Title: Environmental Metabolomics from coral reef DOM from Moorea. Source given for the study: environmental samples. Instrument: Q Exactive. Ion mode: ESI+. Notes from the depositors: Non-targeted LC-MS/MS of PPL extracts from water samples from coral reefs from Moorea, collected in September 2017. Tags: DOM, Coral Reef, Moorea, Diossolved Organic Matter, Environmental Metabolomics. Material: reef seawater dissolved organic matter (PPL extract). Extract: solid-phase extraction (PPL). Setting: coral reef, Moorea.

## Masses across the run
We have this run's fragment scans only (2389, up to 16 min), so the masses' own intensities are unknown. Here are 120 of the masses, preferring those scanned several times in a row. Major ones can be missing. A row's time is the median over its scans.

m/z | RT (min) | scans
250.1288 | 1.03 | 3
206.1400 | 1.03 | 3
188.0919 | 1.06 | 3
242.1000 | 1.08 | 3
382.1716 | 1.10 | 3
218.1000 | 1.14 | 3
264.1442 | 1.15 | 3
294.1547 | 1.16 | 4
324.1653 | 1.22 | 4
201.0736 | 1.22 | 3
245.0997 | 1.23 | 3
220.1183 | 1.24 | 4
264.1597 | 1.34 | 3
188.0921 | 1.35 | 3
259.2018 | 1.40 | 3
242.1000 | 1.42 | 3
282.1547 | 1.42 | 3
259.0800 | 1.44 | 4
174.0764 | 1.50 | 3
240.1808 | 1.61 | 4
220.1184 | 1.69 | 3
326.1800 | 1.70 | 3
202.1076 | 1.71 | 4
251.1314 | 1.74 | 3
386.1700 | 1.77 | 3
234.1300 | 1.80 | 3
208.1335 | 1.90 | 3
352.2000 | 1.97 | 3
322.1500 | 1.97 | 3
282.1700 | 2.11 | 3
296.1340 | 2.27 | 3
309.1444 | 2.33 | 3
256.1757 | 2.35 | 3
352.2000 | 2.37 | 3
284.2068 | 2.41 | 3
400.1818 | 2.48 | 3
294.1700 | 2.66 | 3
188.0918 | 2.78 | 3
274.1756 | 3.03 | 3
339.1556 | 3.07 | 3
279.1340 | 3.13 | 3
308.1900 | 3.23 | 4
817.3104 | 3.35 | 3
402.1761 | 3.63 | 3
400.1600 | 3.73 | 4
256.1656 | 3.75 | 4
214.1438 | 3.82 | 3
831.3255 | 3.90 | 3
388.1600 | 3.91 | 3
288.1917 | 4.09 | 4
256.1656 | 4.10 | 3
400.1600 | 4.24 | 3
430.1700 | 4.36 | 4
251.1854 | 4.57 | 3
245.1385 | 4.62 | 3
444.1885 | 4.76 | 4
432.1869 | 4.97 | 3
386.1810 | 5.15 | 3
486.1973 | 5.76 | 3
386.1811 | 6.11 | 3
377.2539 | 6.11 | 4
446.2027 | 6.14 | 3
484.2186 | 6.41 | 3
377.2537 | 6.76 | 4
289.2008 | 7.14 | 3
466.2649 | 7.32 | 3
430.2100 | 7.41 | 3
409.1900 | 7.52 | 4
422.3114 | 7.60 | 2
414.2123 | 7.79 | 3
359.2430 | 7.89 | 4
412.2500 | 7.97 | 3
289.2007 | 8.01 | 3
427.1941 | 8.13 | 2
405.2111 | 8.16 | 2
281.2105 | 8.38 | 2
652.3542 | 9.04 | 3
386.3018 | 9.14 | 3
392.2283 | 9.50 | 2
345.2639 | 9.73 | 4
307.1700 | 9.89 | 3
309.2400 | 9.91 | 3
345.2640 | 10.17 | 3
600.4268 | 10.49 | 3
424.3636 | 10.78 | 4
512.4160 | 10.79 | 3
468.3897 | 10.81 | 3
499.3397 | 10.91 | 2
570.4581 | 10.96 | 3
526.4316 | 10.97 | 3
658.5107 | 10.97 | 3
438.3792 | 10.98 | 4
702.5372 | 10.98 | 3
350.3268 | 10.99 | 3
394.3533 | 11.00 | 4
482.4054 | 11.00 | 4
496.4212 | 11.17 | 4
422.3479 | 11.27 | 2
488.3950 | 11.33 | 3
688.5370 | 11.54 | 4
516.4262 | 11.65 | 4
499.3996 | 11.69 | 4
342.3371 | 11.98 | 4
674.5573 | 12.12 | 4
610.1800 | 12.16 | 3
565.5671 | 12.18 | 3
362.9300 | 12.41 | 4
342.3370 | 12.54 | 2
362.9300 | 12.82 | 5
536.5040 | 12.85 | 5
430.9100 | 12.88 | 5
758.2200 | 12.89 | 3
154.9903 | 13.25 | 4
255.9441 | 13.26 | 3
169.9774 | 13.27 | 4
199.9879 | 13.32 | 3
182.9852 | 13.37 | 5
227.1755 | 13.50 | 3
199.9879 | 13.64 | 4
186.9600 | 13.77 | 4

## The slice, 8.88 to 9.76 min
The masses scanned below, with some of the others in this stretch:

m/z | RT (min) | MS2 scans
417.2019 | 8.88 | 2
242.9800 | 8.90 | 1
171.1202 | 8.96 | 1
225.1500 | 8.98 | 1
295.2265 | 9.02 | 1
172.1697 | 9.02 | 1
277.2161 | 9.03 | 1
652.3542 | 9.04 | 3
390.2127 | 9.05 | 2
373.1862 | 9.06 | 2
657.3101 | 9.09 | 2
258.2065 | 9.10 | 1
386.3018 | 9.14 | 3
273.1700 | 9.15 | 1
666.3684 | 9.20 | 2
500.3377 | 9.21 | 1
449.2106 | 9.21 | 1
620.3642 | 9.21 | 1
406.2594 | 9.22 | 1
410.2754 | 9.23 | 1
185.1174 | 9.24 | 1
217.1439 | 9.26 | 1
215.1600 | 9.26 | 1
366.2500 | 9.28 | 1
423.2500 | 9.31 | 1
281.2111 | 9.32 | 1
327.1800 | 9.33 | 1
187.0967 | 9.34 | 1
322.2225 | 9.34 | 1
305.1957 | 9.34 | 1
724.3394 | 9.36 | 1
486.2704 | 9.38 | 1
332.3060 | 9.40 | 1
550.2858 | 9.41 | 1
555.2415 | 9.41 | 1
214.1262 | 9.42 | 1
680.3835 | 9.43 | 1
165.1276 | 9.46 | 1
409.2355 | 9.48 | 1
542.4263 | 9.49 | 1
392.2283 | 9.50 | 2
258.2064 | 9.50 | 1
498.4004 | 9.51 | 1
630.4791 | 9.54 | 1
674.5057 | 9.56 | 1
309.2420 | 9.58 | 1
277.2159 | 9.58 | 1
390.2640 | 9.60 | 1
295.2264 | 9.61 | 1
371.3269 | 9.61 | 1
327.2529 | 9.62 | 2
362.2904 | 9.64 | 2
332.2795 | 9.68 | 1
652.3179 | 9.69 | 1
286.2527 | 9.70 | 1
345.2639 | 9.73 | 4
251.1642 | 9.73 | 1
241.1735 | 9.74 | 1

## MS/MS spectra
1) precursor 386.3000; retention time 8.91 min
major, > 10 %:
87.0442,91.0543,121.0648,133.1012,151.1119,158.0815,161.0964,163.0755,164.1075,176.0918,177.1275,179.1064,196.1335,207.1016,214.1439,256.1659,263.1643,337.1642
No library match. Formula: undetermined. Low-mass fragments fit 151.1119 C10H15O+, 133.1012 C10H13+, 121.0648 C8H9O+, 91.0543 C7H7+, 87.0442 C4H7O2+. Commonly read as 91.0543 (benzyl or tropylium), though other structures fit.

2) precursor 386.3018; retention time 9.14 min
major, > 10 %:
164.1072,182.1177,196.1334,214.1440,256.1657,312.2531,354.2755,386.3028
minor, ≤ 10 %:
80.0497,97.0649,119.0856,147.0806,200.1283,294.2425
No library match. Tentative formulas, best first: C20H40N3O4+ 0.65. If right, neutral C20H39N3O4, [M+H]+. Neutral losses: CH4O to 354.2755. Low-mass fragments fit 164.1072 C10H14NO+, 80.0497 C5H6N+.

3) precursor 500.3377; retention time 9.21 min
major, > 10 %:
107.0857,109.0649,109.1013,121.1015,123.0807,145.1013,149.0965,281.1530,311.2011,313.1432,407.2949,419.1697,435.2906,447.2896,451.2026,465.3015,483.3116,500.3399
The ion is C30H46NO5+. (p = 0.98)

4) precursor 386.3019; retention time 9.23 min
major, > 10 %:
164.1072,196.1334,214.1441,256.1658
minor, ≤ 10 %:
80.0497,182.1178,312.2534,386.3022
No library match. Tentative formulas, best first: C20H40N3O4+ 0.86. If right, neutral C20H39N3O4, [M+H]+. Low-mass fragments fit 164.1072 C10H14NO+, 80.0497 C5H6N+.

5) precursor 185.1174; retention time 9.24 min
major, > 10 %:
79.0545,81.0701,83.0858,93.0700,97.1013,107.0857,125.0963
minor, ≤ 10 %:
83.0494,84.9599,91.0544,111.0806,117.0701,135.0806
Assigned ions: 125.0963 C8H13O+, 107.0857 C8H11+, 97.1013 C7H13+, 83.0858 C6H11+, 81.0701 C6H9+, 79.0545 C6H7+. The ion is C10H17O3+. (p = 1.00)

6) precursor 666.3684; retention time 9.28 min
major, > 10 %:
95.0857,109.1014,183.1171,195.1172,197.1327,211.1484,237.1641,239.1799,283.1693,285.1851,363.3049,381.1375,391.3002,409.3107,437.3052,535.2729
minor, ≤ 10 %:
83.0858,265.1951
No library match. Formula: undetermined. Low-mass fragments fit 109.1014 C8H13+, 95.0857 C7H11+, 83.0858 C6H11+.

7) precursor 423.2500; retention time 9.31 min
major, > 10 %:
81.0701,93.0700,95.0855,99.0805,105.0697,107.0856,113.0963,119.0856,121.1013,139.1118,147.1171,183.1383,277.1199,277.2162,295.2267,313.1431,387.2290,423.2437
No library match. Tentative formulas, best first: C20H40O7P+ 0.11. Neutral losses: 2 H2O to 387.2290. Low-mass fragments fit 139.1118 C9H15O+, 121.1013 C9H13+, 95.0855 C7H11+, 93.0700 C7H9+, 81.0701 C6H9+.

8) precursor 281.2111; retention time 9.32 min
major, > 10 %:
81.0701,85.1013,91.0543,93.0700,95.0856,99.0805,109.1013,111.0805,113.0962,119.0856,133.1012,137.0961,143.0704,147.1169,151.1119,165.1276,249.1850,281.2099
The ion is C17H29O3+. (p = 0.99)

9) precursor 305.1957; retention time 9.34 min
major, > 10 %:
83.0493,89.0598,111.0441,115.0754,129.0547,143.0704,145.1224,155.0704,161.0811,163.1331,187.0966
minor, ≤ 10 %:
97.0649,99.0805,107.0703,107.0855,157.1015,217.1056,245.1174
Ion C15H29O6+, likely [M+H]+ of C15H28O6; structure open. (p = 0.99)

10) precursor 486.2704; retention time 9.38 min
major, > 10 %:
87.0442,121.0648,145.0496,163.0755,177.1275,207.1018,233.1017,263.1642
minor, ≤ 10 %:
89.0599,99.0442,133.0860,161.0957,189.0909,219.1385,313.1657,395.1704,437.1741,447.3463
Fragment formulas: 263.1642 C16H23O3+, 207.1018 C12H15O3+, 177.1275 C12H17O+. Ion C24H40NO9+, likely [M+NH4]+ of C24H36O9; structure open. (p = 0.95). Class: Benzene and substituted derivatives.
Possible structures for C24H36O9 [M+NH4]+ (probability): Cc1cc(CCC(=O)OCCOCCOCCOC(=O)CCC(=O)O)cc(C(C)(C)C)c1O (in silico) 0.17; not listed 0.83

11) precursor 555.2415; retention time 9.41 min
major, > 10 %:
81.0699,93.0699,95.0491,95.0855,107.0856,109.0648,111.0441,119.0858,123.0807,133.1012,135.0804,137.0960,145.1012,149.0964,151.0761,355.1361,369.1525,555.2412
Ion C25H40NaO12+, likely [M+Na]+ of C25H40O12; structure open. (p = 0.92) Class: Carboxylic acids and derivatives. This scan alone may not settle the call.

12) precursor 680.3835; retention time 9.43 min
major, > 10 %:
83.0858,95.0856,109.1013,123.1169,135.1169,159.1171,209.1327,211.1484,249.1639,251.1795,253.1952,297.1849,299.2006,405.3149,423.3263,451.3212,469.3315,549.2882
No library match. Formula: undetermined. Low-mass fragments fit 159.1171 C12H15+, 135.1169 C10H15+, 123.1169 C9H15+, 109.1013 C8H13+, 95.0856 C7H11+.

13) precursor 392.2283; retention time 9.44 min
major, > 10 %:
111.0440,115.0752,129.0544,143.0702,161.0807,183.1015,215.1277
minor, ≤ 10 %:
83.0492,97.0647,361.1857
Assigned product ions: 215.1277 C11H19O4+, 111.0440 C6H7O2+. Ion C18H34NO8+, likely [M+NH4]+ of C18H30O8; structure open. (p = 1.00).
Possible structures for C18H30O8 [M+NH4]+ (probability): COC(=O)CCCCC(=O)OCCCCOC(=O)CCCCC(=O)OC 0.27; not listed 0.73

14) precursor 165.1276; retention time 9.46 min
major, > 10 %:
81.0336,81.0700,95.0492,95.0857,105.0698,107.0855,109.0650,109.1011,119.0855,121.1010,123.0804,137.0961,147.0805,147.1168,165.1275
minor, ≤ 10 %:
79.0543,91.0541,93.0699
Fragments: 119.0855 C9H11+, 95.0492 C6H7O+, 81.0336 C5H5O+. Ion C11H17O+, likely [M+H]+ of C11H16O; structure open. (p = 0.77). Class: Organooxygen compounds.
Possible structures for C11H16O [M+H]+ (probability): bicyclo[5.3.1]undec-7-en-2-one, O=C1CCCCC2=CCCC1C2 0.10; not listed 0.90

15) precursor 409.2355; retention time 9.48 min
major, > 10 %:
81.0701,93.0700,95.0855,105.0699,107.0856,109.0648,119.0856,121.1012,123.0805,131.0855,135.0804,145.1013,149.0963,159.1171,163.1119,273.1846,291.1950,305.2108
Tentative composition C24H34NaO4+. (p = 0.54)

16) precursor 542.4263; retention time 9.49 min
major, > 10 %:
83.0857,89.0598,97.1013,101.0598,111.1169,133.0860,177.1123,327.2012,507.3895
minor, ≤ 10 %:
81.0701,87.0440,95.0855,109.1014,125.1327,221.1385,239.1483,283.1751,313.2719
Ion C27H60NO9+, likely [M+NH4]+ of C27H56O9; structure open. (p = 0.98)

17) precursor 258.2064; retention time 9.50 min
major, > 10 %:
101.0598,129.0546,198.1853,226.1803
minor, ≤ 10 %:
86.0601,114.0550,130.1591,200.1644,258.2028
Ion C14H28NO3+, likely [M+H]+ of C14H27NO3; structure open. (p = 0.99). Class: Fatty Acyls.
Possible structures for C14H27NO3 [M+H]+ (probability): CCCCN(CCCC)C(=O)CCCC(=O)OC (in silico) 0.19; not listed 0.81

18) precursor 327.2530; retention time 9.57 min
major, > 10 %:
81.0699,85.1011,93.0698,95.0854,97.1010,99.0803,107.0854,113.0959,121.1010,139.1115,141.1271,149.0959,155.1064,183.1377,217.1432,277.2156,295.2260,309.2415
Ion C19H35O4+, likely [M+H]+ of C19H34O4; structure open. (p = 0.95) Class: Fatty Acyls.

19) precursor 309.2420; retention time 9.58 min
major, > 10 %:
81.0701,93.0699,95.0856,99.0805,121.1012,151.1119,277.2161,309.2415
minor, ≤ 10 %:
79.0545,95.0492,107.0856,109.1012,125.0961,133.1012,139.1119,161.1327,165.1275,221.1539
Elutes with scan 18, and the two masses fit one molecule, C19H34O4, as [M+H]+ there and [M+H-H2O]+ here. So this ion is probably C19H33O3+.

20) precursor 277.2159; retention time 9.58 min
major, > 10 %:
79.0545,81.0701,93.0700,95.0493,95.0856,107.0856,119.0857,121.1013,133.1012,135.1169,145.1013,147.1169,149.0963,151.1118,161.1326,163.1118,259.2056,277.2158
The ion is C18H29O2+. (p = 1.00)

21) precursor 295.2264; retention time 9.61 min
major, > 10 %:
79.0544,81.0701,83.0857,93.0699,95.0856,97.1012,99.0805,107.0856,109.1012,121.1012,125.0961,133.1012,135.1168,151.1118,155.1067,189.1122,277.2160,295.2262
Fragments: 277.2160 C18H29O2+, 125.0961 C8H13O+, 109.1012 C8H13+, 107.0856 C8H11+, 97.1012 C7H13+, 81.0701 C6H9+. The ion is C18H31O3+. (p = 1.00)

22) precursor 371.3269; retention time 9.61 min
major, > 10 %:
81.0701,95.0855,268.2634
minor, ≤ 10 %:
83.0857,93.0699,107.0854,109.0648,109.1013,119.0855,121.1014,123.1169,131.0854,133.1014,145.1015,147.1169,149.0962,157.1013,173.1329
[M]+ of C21H43N2O3. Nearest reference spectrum Myristamidopropyl betaine, C(CCCCCCCC)CCCCC(=O)NCCC[N+](C)(C)CC(=O)O; the fit is partial, so an isomer is as likely. Chain isomers are possible.

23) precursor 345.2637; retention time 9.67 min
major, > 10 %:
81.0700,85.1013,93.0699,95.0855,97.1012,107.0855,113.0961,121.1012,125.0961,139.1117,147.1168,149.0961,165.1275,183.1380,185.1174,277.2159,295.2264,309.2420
Tentatively the lipid FA 18:1;O3 methyl ester (C19H36O5, [M+H]+). (p = 0.54)

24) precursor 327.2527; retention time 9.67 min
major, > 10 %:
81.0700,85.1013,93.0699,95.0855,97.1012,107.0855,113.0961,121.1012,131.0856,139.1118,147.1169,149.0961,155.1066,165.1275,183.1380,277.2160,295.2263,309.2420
Ion C19H35O4+, likely [M+H]+ of C19H34O4; structure open. (p = 0.95) Class: Fatty Acyls.

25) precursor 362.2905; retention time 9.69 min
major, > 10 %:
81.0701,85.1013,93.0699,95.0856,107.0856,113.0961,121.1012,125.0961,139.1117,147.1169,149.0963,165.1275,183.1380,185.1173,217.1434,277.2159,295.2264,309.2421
Comes out with scan 23, and together they fit one molecule, C19H36O5, as [M+H]+ there and [M+NH4]+ here. Peaks explained: 309.2421 C19H33O3+, 295.2264 C18H31O3+, 277.2159 C18H29O2+, 113.0961 C7H13O+. Tentatively the lipid FA 18:1;O3 methyl ester (C19H36O5, [M+NH4]+). (p = 0.56)

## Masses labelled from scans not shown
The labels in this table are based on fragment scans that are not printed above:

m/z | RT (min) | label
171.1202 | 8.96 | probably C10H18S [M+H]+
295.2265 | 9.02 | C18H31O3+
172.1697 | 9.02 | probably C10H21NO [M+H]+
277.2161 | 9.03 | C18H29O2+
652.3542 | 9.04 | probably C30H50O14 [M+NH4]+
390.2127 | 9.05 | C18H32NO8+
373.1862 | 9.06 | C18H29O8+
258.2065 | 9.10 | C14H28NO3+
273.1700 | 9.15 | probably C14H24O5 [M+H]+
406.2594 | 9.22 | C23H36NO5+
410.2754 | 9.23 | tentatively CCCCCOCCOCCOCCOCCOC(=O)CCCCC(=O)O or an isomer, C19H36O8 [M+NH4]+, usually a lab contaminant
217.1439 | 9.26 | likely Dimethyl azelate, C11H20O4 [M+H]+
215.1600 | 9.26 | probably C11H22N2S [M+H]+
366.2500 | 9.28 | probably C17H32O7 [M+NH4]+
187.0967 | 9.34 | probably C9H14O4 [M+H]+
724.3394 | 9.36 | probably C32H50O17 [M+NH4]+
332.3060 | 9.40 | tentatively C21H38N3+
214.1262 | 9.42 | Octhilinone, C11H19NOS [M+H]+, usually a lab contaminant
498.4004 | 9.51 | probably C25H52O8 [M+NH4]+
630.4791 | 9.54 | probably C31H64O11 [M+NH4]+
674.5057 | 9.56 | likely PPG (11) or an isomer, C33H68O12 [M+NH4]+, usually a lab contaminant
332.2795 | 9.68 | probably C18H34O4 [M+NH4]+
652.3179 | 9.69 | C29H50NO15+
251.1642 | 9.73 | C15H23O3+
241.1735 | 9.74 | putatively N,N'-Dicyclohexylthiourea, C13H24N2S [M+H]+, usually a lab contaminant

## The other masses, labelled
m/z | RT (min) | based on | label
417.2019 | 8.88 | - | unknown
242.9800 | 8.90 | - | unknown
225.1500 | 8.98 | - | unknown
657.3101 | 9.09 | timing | probably [M+Na]+ of the molecule that gives 652.3542 (C30H50O14)
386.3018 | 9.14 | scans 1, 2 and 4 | unknown
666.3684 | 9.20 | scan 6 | unknown
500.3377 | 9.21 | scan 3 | C30H46NO5+
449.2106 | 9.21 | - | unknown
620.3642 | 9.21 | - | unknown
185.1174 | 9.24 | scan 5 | C10H17O3+
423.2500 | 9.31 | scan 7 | unknown
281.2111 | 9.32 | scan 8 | C17H29O3+
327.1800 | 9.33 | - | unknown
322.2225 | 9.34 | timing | probably [M+NH4]+ of the molecule that gives 305.1957 (C15H28O6)
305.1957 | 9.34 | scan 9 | probably C15H28O6 [M+H]+
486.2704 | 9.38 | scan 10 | probably C24H36O9 [M+NH4]+
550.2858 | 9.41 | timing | probably [M+NH4]+ of the molecule that gives 555.2415 (C25H40O12)
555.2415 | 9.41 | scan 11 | probably C25H40O12 [M+Na]+
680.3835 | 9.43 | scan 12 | unknown
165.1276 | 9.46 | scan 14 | probably C11H16O [M+H]+
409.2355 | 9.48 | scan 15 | tentatively C24H34NaO4+
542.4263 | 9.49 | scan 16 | probably C27H56O9 [M+NH4]+
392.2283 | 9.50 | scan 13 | probably C18H30O8 [M+NH4]+
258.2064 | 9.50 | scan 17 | probably C14H27NO3 [M+H]+
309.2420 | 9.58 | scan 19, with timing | probably [M+H-H2O]+ of the molecule that gives 327.2529 (C19H34O4)
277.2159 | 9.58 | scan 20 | C18H29O2+
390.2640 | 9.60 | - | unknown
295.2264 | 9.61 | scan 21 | C18H31O3+
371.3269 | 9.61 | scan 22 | tentatively Myristamidopropyl betaine or an isomer, C21H43N2O3 [M]+, usually a lab contaminant
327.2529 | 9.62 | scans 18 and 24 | probably C19H34O4 [M+H]+
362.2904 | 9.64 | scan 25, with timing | probably [M+NH4]+ of the molecule that gives 345.2639 (tentatively FA 18:1;O3 methyl ester)
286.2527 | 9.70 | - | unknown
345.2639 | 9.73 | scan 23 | tentatively FA 18:1;O3 methyl ester, C19H36O5 [M+H]+

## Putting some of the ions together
- At 9.04 min, 2 masses probably come from one molecule, C30H50O14: 652.3542 [M+NH4]+ and 657.3101 [M+Na]+.
- At 9.34 min, 2 masses probably come from one molecule, C15H28O6: 305.1957 [M+H]+ and 322.2225 [M+NH4]+.
- At 9.41 min, 2 masses probably come from one molecule, C25H40O12: 555.2415 [M+Na]+ and 550.2858 [M+NH4]+.
- At 9.62 min, 2 masses probably come from one molecule, C19H34O4: 327.2529 [M+H]+ and 309.2420 [M+H-H2O]+.
- At 9.73 min, 2 masses probably come from one molecule, tentatively FA 18:1;O3 methyl ester (C19H36O5): 345.2639 [M+H]+ and 362.2904 [M+NH4]+.